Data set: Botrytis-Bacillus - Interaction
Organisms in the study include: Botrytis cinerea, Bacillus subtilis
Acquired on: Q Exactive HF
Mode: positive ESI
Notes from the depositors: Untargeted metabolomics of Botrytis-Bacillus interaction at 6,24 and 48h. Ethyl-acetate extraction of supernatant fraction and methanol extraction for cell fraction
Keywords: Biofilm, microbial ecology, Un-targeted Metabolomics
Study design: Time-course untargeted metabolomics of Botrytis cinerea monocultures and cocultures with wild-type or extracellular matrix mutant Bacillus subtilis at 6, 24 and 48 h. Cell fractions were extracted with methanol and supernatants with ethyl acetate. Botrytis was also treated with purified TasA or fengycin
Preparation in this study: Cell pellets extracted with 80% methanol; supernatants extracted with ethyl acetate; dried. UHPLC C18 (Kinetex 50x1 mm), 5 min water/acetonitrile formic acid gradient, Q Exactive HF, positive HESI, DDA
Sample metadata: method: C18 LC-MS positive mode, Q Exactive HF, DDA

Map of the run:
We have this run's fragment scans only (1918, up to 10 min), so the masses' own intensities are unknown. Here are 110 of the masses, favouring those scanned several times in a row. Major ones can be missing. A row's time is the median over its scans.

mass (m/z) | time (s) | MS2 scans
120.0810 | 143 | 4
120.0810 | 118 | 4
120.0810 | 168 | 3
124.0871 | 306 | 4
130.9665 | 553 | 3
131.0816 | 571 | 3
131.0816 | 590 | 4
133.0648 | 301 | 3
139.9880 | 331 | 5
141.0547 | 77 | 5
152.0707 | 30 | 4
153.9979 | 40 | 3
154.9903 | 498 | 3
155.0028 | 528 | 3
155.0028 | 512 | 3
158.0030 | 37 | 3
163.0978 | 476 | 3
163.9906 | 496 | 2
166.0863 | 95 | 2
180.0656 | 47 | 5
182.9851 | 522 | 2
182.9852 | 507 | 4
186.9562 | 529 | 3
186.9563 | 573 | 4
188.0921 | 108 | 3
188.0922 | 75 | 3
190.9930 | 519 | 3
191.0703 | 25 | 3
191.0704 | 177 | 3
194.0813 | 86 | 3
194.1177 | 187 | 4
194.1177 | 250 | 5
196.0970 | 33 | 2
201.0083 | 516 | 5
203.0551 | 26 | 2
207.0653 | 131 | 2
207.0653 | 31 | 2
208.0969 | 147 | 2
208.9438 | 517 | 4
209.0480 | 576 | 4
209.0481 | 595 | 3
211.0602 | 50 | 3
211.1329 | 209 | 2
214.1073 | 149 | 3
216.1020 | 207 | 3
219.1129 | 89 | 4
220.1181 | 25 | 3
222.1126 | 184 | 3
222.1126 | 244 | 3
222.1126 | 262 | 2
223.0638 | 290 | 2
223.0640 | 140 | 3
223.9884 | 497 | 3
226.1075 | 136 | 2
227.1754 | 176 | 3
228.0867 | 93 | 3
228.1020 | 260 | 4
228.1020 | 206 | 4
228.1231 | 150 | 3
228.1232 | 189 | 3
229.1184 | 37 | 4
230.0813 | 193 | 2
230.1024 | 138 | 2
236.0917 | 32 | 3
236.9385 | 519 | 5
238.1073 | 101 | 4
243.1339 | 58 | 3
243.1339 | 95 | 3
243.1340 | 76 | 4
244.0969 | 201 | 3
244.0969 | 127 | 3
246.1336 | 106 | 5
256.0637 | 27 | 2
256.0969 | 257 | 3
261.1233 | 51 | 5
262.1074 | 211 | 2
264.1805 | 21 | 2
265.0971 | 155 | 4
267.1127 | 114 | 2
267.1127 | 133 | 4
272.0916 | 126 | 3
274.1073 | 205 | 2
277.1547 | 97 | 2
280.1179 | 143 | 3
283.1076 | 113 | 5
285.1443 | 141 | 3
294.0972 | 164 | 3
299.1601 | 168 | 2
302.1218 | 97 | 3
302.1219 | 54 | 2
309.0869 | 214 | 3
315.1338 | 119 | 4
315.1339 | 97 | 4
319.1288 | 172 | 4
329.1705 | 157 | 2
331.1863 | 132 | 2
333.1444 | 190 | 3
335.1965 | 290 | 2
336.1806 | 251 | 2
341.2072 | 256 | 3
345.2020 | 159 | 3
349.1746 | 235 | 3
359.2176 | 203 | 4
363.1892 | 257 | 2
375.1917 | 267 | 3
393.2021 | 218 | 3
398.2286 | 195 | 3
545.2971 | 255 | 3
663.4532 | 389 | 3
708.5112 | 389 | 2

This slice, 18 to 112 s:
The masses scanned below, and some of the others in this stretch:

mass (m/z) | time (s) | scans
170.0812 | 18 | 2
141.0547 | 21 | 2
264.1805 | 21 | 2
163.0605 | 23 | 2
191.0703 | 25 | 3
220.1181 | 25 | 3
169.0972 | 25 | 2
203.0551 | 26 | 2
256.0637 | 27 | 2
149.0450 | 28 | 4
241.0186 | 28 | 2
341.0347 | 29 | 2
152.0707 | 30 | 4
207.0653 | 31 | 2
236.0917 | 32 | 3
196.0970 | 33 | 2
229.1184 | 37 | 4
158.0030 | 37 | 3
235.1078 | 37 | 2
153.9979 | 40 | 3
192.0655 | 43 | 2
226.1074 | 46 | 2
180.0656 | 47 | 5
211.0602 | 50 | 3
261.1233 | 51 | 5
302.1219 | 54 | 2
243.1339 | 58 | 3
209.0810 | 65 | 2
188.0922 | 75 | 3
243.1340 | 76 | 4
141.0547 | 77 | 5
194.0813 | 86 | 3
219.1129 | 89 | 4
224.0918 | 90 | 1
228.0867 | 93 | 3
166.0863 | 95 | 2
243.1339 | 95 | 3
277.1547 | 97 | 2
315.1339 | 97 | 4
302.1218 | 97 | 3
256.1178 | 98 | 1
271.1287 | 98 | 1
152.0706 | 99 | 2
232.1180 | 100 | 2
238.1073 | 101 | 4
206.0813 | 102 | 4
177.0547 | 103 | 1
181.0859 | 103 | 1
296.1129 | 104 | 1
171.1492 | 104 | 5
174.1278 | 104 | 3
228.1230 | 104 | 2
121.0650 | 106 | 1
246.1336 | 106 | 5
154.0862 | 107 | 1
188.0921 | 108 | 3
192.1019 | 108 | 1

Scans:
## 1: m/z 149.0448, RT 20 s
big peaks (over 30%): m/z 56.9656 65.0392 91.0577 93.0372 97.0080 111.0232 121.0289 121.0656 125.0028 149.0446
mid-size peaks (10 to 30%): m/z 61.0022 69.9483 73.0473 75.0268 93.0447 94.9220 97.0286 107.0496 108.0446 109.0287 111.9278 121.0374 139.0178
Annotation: Low-mass fragments fit 97.0286 C5H5O2+, 93.0447 C5H5N2+. Formula: undetermined. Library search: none.

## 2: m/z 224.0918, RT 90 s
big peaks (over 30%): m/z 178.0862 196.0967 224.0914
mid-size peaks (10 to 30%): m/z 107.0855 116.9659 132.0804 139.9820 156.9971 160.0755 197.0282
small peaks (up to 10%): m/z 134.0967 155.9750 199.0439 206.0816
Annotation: C11H14NO4+; most likely C11H13NO4 as [M+H]+. No structure assigned. (p = 0.83).
Fragment ions: 107.0855 = C8H11+ (C3H3NO4 lost) | 132.0804 = C9H10N+ (C2H4O4 lost) | 134.0967 = C9H12N+ (C2H2O4 lost) | 160.0755 = C10H10NO+ (CH2O2 + H2O lost) | 178.0862 = C10H12NO2+ (CH2O2 lost) | 196.0967 = C10H14NO3+ (CO lost) | 206.0816 = C11H12NO3+ (H2O lost) | 224.0914 = precursor

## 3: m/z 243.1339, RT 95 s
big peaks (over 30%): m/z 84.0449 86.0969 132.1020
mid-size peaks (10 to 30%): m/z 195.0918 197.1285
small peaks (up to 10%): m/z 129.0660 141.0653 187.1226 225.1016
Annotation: Composition C11H19N2O4+; not identified further. (p = 1.00).
Fragment ions: 84.0449 = C4H6NO+ (C7H13NO3 lost) | 86.0969 = C5H12N+ (C6H7NO4 lost) | 132.1020 = C6H14NO2+ (C5H5NO2 lost) | 141.0653 = C6H9N2O2+ (C5H10O2 lost) | 197.1285 = C10H17N2O2+ (CH2O2 lost)

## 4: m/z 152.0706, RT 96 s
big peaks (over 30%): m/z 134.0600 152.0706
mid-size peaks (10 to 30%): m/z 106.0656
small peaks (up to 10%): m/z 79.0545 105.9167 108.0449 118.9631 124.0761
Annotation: C8H10NO2+; most likely C8H9NO2 as [M+H]+. No structure assigned. (p = 0.80).
Fragment ions: 79.0545 = C6H7+ (C2H3NO2 lost) | 106.0656 = C7H8N+ (CH2O2 lost) | 108.0449 = C6H6NO+ (C2H4O lost) | 124.0761 = C7H10NO+ (CO lost) | 134.0600 = C8H8NO+ (H2O lost) | 152.0706 = precursor

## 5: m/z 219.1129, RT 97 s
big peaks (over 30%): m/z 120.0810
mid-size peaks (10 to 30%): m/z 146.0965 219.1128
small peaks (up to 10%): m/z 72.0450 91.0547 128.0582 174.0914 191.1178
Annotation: Composition C12H15N2O2+; not identified further. (p = 1.00). Likely class: Carboxylic acids and derivatives.
Fragment ions: 72.0450 = C3H6NO+ (C9H9NO lost) | 120.0810 = C8H10N+ (C4H5NO2 lost) | 146.0965 = C10H12N+ (C2H3NO2 lost) | 174.0914 = C11H12NO+ (CH3NO lost) | 191.1178 = C11H15N2O+ (CO lost) | 219.1128 = precursor

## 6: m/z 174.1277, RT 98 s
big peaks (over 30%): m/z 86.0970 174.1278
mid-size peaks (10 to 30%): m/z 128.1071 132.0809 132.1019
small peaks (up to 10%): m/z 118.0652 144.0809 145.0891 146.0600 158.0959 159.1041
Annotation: Composition C12H16N+; not identified further. (p = 1.00).
Fragment ions: 86.0970 = C5H12N+ (C7H4 lost) | 118.0652 = C8H8N+ (C4H8 lost) | 132.0809 = C9H10N+ (C3H6 lost) | 174.1278 = precursor

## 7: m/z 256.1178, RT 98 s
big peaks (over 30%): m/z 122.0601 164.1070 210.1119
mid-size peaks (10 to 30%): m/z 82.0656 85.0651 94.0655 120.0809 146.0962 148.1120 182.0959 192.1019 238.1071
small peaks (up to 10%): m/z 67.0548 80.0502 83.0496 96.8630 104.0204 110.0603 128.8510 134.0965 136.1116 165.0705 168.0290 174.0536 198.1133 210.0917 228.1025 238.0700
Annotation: C12H18NO5+; most likely C12H17NO5 as [M+H]+. No structure assigned. (p = 0.96).
Possible structures for C12H17NO5 [M+H]+ (probability): O=Cc1ccc(CO)n1CCCCC(O)C(=O)O (in silico), p=15% | not listed, p=85%
Fragment ions: 67.0548 = C5H7+ (C7H11NO5 lost) | 80.0502 = C5H6N+ (C7H12O5 lost) | 82.0656 = C5H8N+ (C7H10O5 lost) | 83.0496 = C5H7O+ (C7H11NO4 lost) | 85.0651 = C5H9O+ (C7H9NO4 lost) | 94.0655 = C6H8N+ (C6H10O5 lost) | 110.0603 = C6H8NO+ (C6H10O4 lost) | 120.0809 = C8H10N+ (C4H8O5 lost) | 122.0601 = C7H8NO+ (C5H10O4 lost) | 134.0965 = C9H12N+ (C3H6O5 lost) | 136.1116 = C9H14N+ (C3H4O5 lost) | 146.0962 = C10H12N+ (C2H6O5 lost) | 148.1120 = C10H14N+ (C2H4O5 lost) | 164.1070 = C10H14NO+ (C2H4O4 lost) | 168.0290 = C7H6NO4+ (C5H12O lost) | 192.1019 = C11H14NO2+ (CH2O2 + H2O lost) | 198.1133 = C10H16NO3+ (C2H2O2 lost) | 210.1119 = C11H16NO3+ (CH2O2 lost) | 238.1071 = C12H16NO4+ (H2O lost)

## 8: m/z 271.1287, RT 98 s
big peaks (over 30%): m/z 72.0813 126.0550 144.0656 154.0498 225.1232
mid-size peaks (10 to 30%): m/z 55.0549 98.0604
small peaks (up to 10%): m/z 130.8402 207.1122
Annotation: C12H19N2O5+; most likely C12H18N2O5 as [M+H]+. No structure assigned. (p = 0.97). Likely class: Carboxylic acids and derivatives.
Fragment ions: 55.0549 = C4H7+ | 72.0813 = C4H10N+ (C8H9NO5 lost) | 98.0604 = C5H8NO+ (C7H11NO4 lost) | 126.0550 = C6H8NO2+ (C6H11NO3 lost) | 144.0656 = C6H10NO3+ (C6H9NO2 lost) | 154.0498 = C7H8NO3+ (C5H11NO2 lost) | 207.1122 = C11H15N2O2+ (CH2O2 + H2O lost) | 225.1232 = C11H17N2O3+ (CH2O2 lost)

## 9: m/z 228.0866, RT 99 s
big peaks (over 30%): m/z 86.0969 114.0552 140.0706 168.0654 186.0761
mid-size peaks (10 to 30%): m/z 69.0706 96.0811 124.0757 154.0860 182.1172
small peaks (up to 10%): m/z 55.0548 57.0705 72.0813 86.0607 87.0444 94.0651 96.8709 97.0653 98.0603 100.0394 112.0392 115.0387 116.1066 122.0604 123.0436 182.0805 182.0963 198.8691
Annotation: C10H14NO5+; most likely C10H13NO5 as [M+H]+. No structure assigned. (p = 0.73). Likely class: Carboxylic acids and derivatives.
Fragment ions: 57.0705 = C4H9+ (C6H5NO5 lost) | 69.0706 = C5H9+ (C5H5NO5 lost) | 87.0444 = C4H7O2+ (C6H7NO3 lost) | 96.0811 = C6H10N+ (C4H4O5 lost) | 97.0653 = C6H9O+ (C4H5NO4 lost) | 100.0394 = C4H6NO2+ (C6H8O3 lost) | 112.0392 = C5H6NO2+ (C5H8O3 lost) | 114.0552 = C5H8NO2+ (C5H6O3 lost) | 115.0387 = C5H7O3+ (C5H7NO2 lost) | 122.0604 = C7H8NO+ (C3H6O4 lost) | 124.0757 = C7H10NO+ (C3H4O4 lost) | 140.0706 = C7H10NO2+ (C3H4O3 lost) | 154.0860 = C8H12NO2+ (C2H2O3 lost) | 168.0654 = C8H10NO3+ (C2H4O2 lost) | 186.0761 = C8H12NO4+ (C2H2O lost)

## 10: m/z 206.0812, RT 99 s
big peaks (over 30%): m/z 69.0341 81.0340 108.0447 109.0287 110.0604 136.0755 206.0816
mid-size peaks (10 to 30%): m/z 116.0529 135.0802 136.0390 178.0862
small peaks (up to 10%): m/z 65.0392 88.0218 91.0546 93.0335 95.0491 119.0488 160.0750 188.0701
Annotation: Composition C11H12NO3+; not identified further. (p = 0.98).
Possible structures for C11H11NO3 [M+H]+ (probability): 1-(4-hydroxyphenyl)-3-methylpyrrolidine-2,5-dione, CC1CC(=O)N(c2ccc(O)cc2)C1=O, p=16% | 1-(4-hydroxyphenyl)piperidine-2,6-dione, O=C1CCCC(=O)N1c1ccc(O)cc1, p=3% | not listed, p=81%
Fragment ions: 65.0392 = C5H5+ (C6H7NO3 lost) | 69.0341 = C4H5O+ (C7H7NO2 lost) | 81.0340 = C5H5O+ (C6H7NO2 lost) | 91.0546 = C7H7+ (C4H5NO3 lost) | 93.0335 = C6H5O+ (C5H7NO2 lost) | 95.0491 = C6H7O+ (C5H5NO2 lost) | 108.0447 = C6H6NO+ (C5H6O2 lost) | 109.0287 = C6H5O2+ (C5H7NO lost) | 110.0604 = C6H8NO+ (C5H4O2 lost) | 119.0488 = C8H7O+ (C3H5NO2 lost) | 135.0802 = C9H11O+ (C2HNO2 lost) | 136.0390 = C7H6NO2+ (C4H6O lost) | 136.0755 = C8H10NO+ (C3H2O2 lost) | 178.0862 = C10H12NO2+ (CO lost) | 188.0701 = C11H10NO2+ (H2O lost) | 206.0816 = precursor

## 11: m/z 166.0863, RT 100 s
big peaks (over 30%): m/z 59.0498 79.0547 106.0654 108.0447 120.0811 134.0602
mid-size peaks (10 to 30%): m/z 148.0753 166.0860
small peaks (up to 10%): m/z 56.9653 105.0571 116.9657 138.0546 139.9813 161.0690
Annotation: Composition C9H12NO2+; not identified further. (p = 1.00).
Possible structures for C9H13NO3 [M+H-H2O]+ (probability): COCCn1c(C=O)ccc1CO (in silico), p=10% | not listed, p=90%
Fragment ions: 59.0498 = C3H7O+ (C6H5NO lost) | 79.0547 = C6H7+ (C3H5NO2 lost) | 106.0654 = C7H8N+ (C2H4O2 lost) | 108.0447 = C6H6NO+ (C3H6O lost) | 120.0811 = C8H10N+ (CH2O2 lost) | 134.0602 = C8H8NO+ (CH4O lost) | 138.0546 = C7H8NO2+ (C2H4 lost) | 148.0753 = C9H10NO+ (H2O lost) | 166.0860 = precursor

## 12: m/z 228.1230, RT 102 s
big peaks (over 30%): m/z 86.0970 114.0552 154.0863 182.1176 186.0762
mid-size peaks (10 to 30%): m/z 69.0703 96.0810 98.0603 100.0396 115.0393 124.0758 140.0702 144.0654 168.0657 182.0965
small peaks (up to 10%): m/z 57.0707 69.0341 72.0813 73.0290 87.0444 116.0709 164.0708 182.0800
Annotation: Composition C11H18NO4+; not identified further. (p = 1.00).
Fragment ions: 57.0707 = C4H9+ (C7H9NO4 lost) | 69.0341 = C4H5O+ (C7H13NO3 lost) | 69.0703 = C5H9+ (C6H9NO4 lost) | 72.0813 = C4H10N+ (C7H8O4 lost) | 73.0290 = C3H5O2+ (C8H13NO2 lost) | 86.0970 = C5H12N+ (C6H6O4 lost) | 87.0444 = C4H7O2+ (C7H11NO2 lost) | 96.0810 = C6H10N+ (C5H8O4 lost) | 98.0603 = C5H8NO+ (C6H10O3 lost) | 100.0396 = C4H6NO2+ (C7H12O2 lost) | 114.0552 = C5H8NO2+ (C6H10O2 lost) | 115.0393 = C5H7O3+ (C6H11NO lost) | 116.0709 = C5H10NO2+ (C6H8O2 lost) | 124.0758 = C7H10NO+ (C4H8O3 lost) | 140.0702 = C7H10NO2+ (C4H8O2 lost) | 144.0654 = C6H10NO3+ (C5H8O lost) | 154.0863 = C8H12NO2+ (C3H6O2 lost) | 164.0708 = C9H10NO2+ | 168.0657 = C8H10NO3+ (C3H8O lost) | 182.1176 = C10H16NO2+ (CH2O2 lost) | 186.0762 = C8H12NO4+ (C3H6 lost)

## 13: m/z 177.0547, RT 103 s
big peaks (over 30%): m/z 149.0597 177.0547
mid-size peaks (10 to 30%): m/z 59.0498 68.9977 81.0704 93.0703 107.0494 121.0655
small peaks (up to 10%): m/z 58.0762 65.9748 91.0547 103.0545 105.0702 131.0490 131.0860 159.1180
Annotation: Composition C10H9O3+; not identified further. (p = 1.00).
Fragment ions: 68.9977 = C3HO2+ (C7H8O lost) | 91.0547 = C7H7+ (C3H2O3 lost) | 93.0703 = C7H9+ (C3O3 lost) | 103.0545 = C8H7+ (C2H2O3 lost) | 105.0702 = C8H9+ (C2O3 lost) | 107.0494 = C7H7O+ (C3H2O2 lost) | 121.0655 = C8H9O+ (C2O2 lost) | 131.0490 = C9H7O+ (CH2O2 lost) | 149.0597 = C9H9O2+ (CO lost) | 177.0547 = precursor

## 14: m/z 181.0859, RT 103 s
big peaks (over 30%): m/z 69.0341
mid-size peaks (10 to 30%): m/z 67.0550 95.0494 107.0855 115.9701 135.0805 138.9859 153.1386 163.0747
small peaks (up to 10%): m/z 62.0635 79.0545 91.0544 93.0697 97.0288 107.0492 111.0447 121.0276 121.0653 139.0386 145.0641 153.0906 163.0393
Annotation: Composition C10H13O3+; not identified further. (p = 1.00).
Fragment ions: 67.0550 = C5H7+ (C5H6O3 lost) | 69.0341 = C4H5O+ (C6H8O2 lost) | 91.0544 = C7H7+ (C3H6O3 lost) | 93.0697 = C7H9+ (C3H4O3 lost) | 95.0494 = C6H7O+ (C4H6O2 lost) | 97.0288 = C5H5O2+ (C5H8O lost) | 107.0492 = C7H7O+ (C3H6O2 lost) | 107.0855 = C8H11+ (C2H2O3 lost) | 111.0447 = C6H7O2+ (C4H6O lost) | 121.0276 = C7H5O2+ (C3H8O lost) | 121.0653 = C8H9O+ (C2H4O2 lost) | 135.0805 = C9H11O+ (CH2O2 lost) | 139.0386 = C7H7O3+ (C3H6 lost) | 145.0641 = C10H9O+ (2 H2O lost) | 153.0906 = C9H13O2+ (CO lost) | 163.0747 = C10H11O2+ (H2O lost)

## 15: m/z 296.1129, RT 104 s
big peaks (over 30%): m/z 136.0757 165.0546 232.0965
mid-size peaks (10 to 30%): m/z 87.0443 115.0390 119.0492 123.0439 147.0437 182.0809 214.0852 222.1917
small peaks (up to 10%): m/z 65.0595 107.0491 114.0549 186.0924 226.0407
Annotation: C14H18NO6+; most likely C14H17NO6 as [M+H]+. No structure assigned. (p = 0.98). Likely class: Carboxylic acids and derivatives.
Possible structures for C14H17NO6 [M+H]+ (probability): CC(CC(=O)O)C(=O)NC(Cc1ccc(O)cc1)C(=O)O, p=18% | O=C(O)CCCC(=O)NC(Cc1ccc(O)cc1)C(=O)O (in silico), p=12% | not listed, p=70%
Fragment ions: 87.0443 = C4H7O2+ | 107.0491 = C7H7O+ (C7H11NO5 lost) | 114.0549 = C5H8NO2+ (C9H10O4 lost) | 115.0390 = C5H7O3+ (C9H11NO3 lost) | 119.0492 = C8H7O+ (C6H11NO5 lost) | 123.0439 = C7H7O2+ (C7H11NO4 lost) | 136.0757 = C8H10NO+ (C6H8O5 lost) | 147.0437 = C9H7O2+ (C5H11NO4 lost) | 165.0546 = C9H9O3+ (C5H9NO3 lost) | 182.0809 = C9H12NO3+ (C5H6O3 lost) | 186.0924 = C12H12NO+ (C2H6O5 lost) | 232.0965 = C13H14NO3+ (CH2O2 + H2O lost)

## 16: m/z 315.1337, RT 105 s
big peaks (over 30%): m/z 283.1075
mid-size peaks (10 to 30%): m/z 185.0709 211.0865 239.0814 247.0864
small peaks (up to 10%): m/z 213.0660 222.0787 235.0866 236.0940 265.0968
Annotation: C17H19N2O4+; most likely C17H18N2O4 as [M+H]+. No structure assigned. (p = 0.99). Likely class: Harmala alkaloids.
Possible structures for C17H18N2O4 [M+H]+ (probability): COC(CC(=O)c1nccc2c1[nH]c1ccccc12)C(O)CO (in silico), p=18% | not listed, p=82%
Fragment ions: 185.0709 = C11H9N2O+ (C6H10O3 lost) | 211.0865 = C13H11N2O+ (C4H8O3 lost) | 213.0660 = C12H9N2O2+ (C5H10O2 lost) | 235.0866 = C15H11N2O+ | 239.0814 = C14H11N2O2+ (C3H8O2 lost) | 247.0864 = C16H11N2O+ | 265.0968 = C16H13N2O2+ | 283.1075 = C16H15N2O3+ (CH4O lost)

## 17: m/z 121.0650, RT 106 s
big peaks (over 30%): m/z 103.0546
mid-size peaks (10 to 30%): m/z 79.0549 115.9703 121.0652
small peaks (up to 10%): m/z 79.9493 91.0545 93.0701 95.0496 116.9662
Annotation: Composition C8H9O+; not identified further. (p = 1.00).
Fragment ions: 79.0549 = C6H7+ (C2H2O lost) | 91.0545 = C7H7+ (CH2O lost) | 93.0701 = C7H9+ (CO lost) | 95.0496 = C6H7O+ (C2H2 lost) | 103.0546 = C8H7+ (H2O lost) | 121.0652 = precursor

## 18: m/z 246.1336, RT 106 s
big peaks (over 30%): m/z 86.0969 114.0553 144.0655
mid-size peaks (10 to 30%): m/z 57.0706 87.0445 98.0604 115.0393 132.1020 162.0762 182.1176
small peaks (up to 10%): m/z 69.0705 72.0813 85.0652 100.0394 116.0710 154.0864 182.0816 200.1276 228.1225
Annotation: Level 3: related to the [M+H]+ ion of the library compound, CCC=CC(=O)NC(CC(C)C)C(=O)O, with +O2 (+31.9898 Da). So [M+H]+ of C11H19NO5. The link is tentative.
Fragment ions: 57.0706 = C4H9+ (C7H11NO5 lost) | 69.0705 = C5H9+ (C6H11NO5 lost) | 72.0813 = C4H10N+ (C7H10O5 lost) | 85.0652 = C5H9O+ (C6H11NO4 lost) | 86.0969 = C5H12N+ (C6H8O5 lost) | 87.0445 = C4H7O2+ (C7H13NO3 lost) | 98.0604 = C5H8NO+ (C6H12O4 lost) | 115.0393 = C5H7O3+ (C6H13NO2 lost) | 132.1020 = C6H14NO2+ (C5H6O3 lost) | 144.0655 = C6H10NO3+ (C5H10O2 lost) | 162.0762 = C6H12NO4+ (C5H8O lost) | 200.1276 = C10H18NO3+ (CH2O2 lost) | 228.1225 = C11H18NO4+ (H2O lost)

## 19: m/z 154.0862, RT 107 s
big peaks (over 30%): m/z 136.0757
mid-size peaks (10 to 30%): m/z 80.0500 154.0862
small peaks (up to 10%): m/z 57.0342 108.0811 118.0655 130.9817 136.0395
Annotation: Composition C8H12NO2+; not identified further. (p = 1.00).
Fragment ions: 80.0500 = C5H6N+ (C3H6O2 lost) | 108.0811 = C7H10N+ (CH2O2 lost) | 136.0757 = C8H10NO+ (H2O lost) | 154.0862 = precursor

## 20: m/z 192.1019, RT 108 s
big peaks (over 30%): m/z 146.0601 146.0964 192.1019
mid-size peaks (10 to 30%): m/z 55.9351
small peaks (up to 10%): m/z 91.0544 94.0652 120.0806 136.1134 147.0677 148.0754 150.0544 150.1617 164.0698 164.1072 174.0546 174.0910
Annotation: Composition C11H14NO2+; not identified further. (p = 0.98).
Fragment ions: 91.0544 = C7H7+ (C4H7NO2 lost) | 94.0652 = C6H8N+ (C5H6O2 lost) | 120.0806 = C8H10N+ (C3H4O2 lost) | 146.0601 = C9H8NO+ (C2H6O lost) | 146.0964 = C10H12N+ (CH2O2 lost) | 148.0754 = C9H10NO+ (C2H4O lost) | 164.1072 = C10H14NO+ (CO lost) | 174.0910 = C11H12NO+ (H2O lost) | 192.1019 = precursor

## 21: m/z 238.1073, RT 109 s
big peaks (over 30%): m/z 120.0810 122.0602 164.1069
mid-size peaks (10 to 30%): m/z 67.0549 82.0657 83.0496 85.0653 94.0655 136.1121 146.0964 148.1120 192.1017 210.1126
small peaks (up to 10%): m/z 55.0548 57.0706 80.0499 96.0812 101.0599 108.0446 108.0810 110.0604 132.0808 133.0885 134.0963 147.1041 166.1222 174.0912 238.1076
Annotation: Elutes with scan 7, and together they fit one molecule, C12H17NO5, as [M+H]+ there and [M+H-H2O]+ here. That would make the ion C12H16NO4+.
Fragment ions: 55.0548 = C4H7+ (C8H9NO4 lost) | 57.0706 = C4H9+ (C8H7NO4 lost) | 67.0549 = C5H7+ (C7H9NO4 lost) | 82.0657 = C5H8N+ (C7H8O4 lost) | 83.0496 = C5H7O+ (C7H9NO3 lost) | 85.0653 = C5H9O+ (C7H7NO3 lost) | 94.0655 = C6H8N+ (C6H8O4 lost) | 96.0812 = C6H10N+ (C6H6O4 lost) | 108.0446 = C6H6NO+ (C6H10O3 lost) | 110.0604 = C6H8NO+ (C6H8O3 lost) | 120.0810 = C8H10N+ (C4H6O4 lost) | 122.0602 = C7H8NO+ (C5H8O3 lost) | 136.1121 = C9H14N+ (C3H2O4 lost) | 146.0964 = C10H12N+ (C2H4O4 lost) | 148.1120 = C10H14N+ (C2H2O4 lost) | 164.1069 = C10H14NO+ (C2H2O3 lost) | 166.1222 = C10H16NO+ (C2O3 lost) | 192.1017 = C11H14NO2+ (CH2O2 lost) | 210.1126 = C11H16NO3+ (CO lost) | 238.1076 = precursor

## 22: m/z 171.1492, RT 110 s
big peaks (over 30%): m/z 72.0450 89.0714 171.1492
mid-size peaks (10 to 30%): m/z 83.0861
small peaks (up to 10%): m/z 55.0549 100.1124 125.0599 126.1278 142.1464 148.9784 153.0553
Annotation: C9H19N2O+; most likely C9H18N2O as [M+H]+. No structure assigned. (p = 0.90).
Possible structures for C9H18N2O [M+H]+ (probability): 3-Cyclohexyl-1,1-dimethylurea, CN(C)C(=O)NC1CCCCC1, p=28% | not listed, p=72%
Fragment ions: 55.0549 = C4H7+ (C5H12N2O lost) | 72.0450 = C3H6NO+ (C6H13N lost) | 83.0861 = C6H11+ (C3H8N2O lost) | 89.0714 = C3H9N2O+ (C6H10 lost) | 100.1124 = C6H14N+ (C3H5NO lost) | 171.1492 = precursor

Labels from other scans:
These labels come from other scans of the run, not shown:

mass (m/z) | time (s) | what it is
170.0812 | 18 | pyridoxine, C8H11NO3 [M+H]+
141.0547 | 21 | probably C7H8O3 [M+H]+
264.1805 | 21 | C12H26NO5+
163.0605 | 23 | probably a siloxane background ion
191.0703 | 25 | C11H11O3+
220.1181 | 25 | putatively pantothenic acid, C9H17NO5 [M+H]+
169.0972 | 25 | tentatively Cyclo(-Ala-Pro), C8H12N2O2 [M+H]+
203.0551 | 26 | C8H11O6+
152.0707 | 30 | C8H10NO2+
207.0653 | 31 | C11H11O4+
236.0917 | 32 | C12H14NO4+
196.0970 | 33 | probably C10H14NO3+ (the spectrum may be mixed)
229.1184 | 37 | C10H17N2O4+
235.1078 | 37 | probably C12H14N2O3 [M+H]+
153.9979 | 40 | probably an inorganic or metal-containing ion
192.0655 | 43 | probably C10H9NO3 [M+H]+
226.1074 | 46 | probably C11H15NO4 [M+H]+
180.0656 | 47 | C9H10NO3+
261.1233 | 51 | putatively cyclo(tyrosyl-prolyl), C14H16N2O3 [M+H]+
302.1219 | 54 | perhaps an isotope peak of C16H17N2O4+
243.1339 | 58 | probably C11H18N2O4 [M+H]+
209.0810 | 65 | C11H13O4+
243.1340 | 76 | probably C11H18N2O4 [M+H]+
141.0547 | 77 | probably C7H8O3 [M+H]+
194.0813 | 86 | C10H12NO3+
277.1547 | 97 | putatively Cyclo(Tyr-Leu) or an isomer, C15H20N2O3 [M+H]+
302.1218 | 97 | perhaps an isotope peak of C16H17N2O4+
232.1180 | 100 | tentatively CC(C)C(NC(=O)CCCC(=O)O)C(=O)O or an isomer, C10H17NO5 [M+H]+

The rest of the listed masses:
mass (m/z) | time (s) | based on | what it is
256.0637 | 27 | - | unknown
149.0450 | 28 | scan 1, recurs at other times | unknown (perhaps background, or a peak's tail)
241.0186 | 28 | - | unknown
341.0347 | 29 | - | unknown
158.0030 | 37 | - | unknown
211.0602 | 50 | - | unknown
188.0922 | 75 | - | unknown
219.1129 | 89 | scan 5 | C12H15N2O2+
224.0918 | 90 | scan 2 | probably C11H13NO4 [M+H]+
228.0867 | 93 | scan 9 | probably C10H13NO5 [M+H]+
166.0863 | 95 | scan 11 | C9H12NO2+
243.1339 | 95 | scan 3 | C11H19N2O4+
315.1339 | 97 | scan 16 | probably C17H18N2O4 [M+H]+
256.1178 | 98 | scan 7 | probably C12H17NO5 [M+H]+
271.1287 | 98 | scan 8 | probably C12H18N2O5 [M+H]+
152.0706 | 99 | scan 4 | probably C8H9NO2 [M+H]+
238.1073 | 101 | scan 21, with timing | probably [M+H-H2O]+ of the molecule that gives 256.1178 (C12H17NO5)
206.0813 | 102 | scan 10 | C11H12NO3+
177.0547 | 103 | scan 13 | C10H9O3+
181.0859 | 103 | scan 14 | C10H13O3+
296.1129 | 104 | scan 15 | probably C14H17NO6 [M+H]+
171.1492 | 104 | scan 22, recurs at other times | probably C9H18N2O [M+H]+ (perhaps background, or a peak's tail)
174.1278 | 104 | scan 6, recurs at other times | C12H16N+ (perhaps background, or a peak's tail)
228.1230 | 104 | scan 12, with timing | probably [M+H-H2O]+ of the molecule that gives 246.1336 (C11H19NO5)
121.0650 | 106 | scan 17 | C8H9O+
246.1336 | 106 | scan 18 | probably C11H19NO5 [M+H]+
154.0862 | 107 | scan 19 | C8H12NO2+
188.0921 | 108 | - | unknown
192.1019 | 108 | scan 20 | C11H14NO2+

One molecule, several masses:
- At 98 s, 2 masses probably come from one molecule, C12H17NO5: 256.1178 [M+H]+ and 238.1073 [M+H-H2O]+.
- At 106 s, 2 masses probably come from one molecule, C11H19NO5: 246.1336 [M+H]+ and 228.1230 [M+H-H2O]+.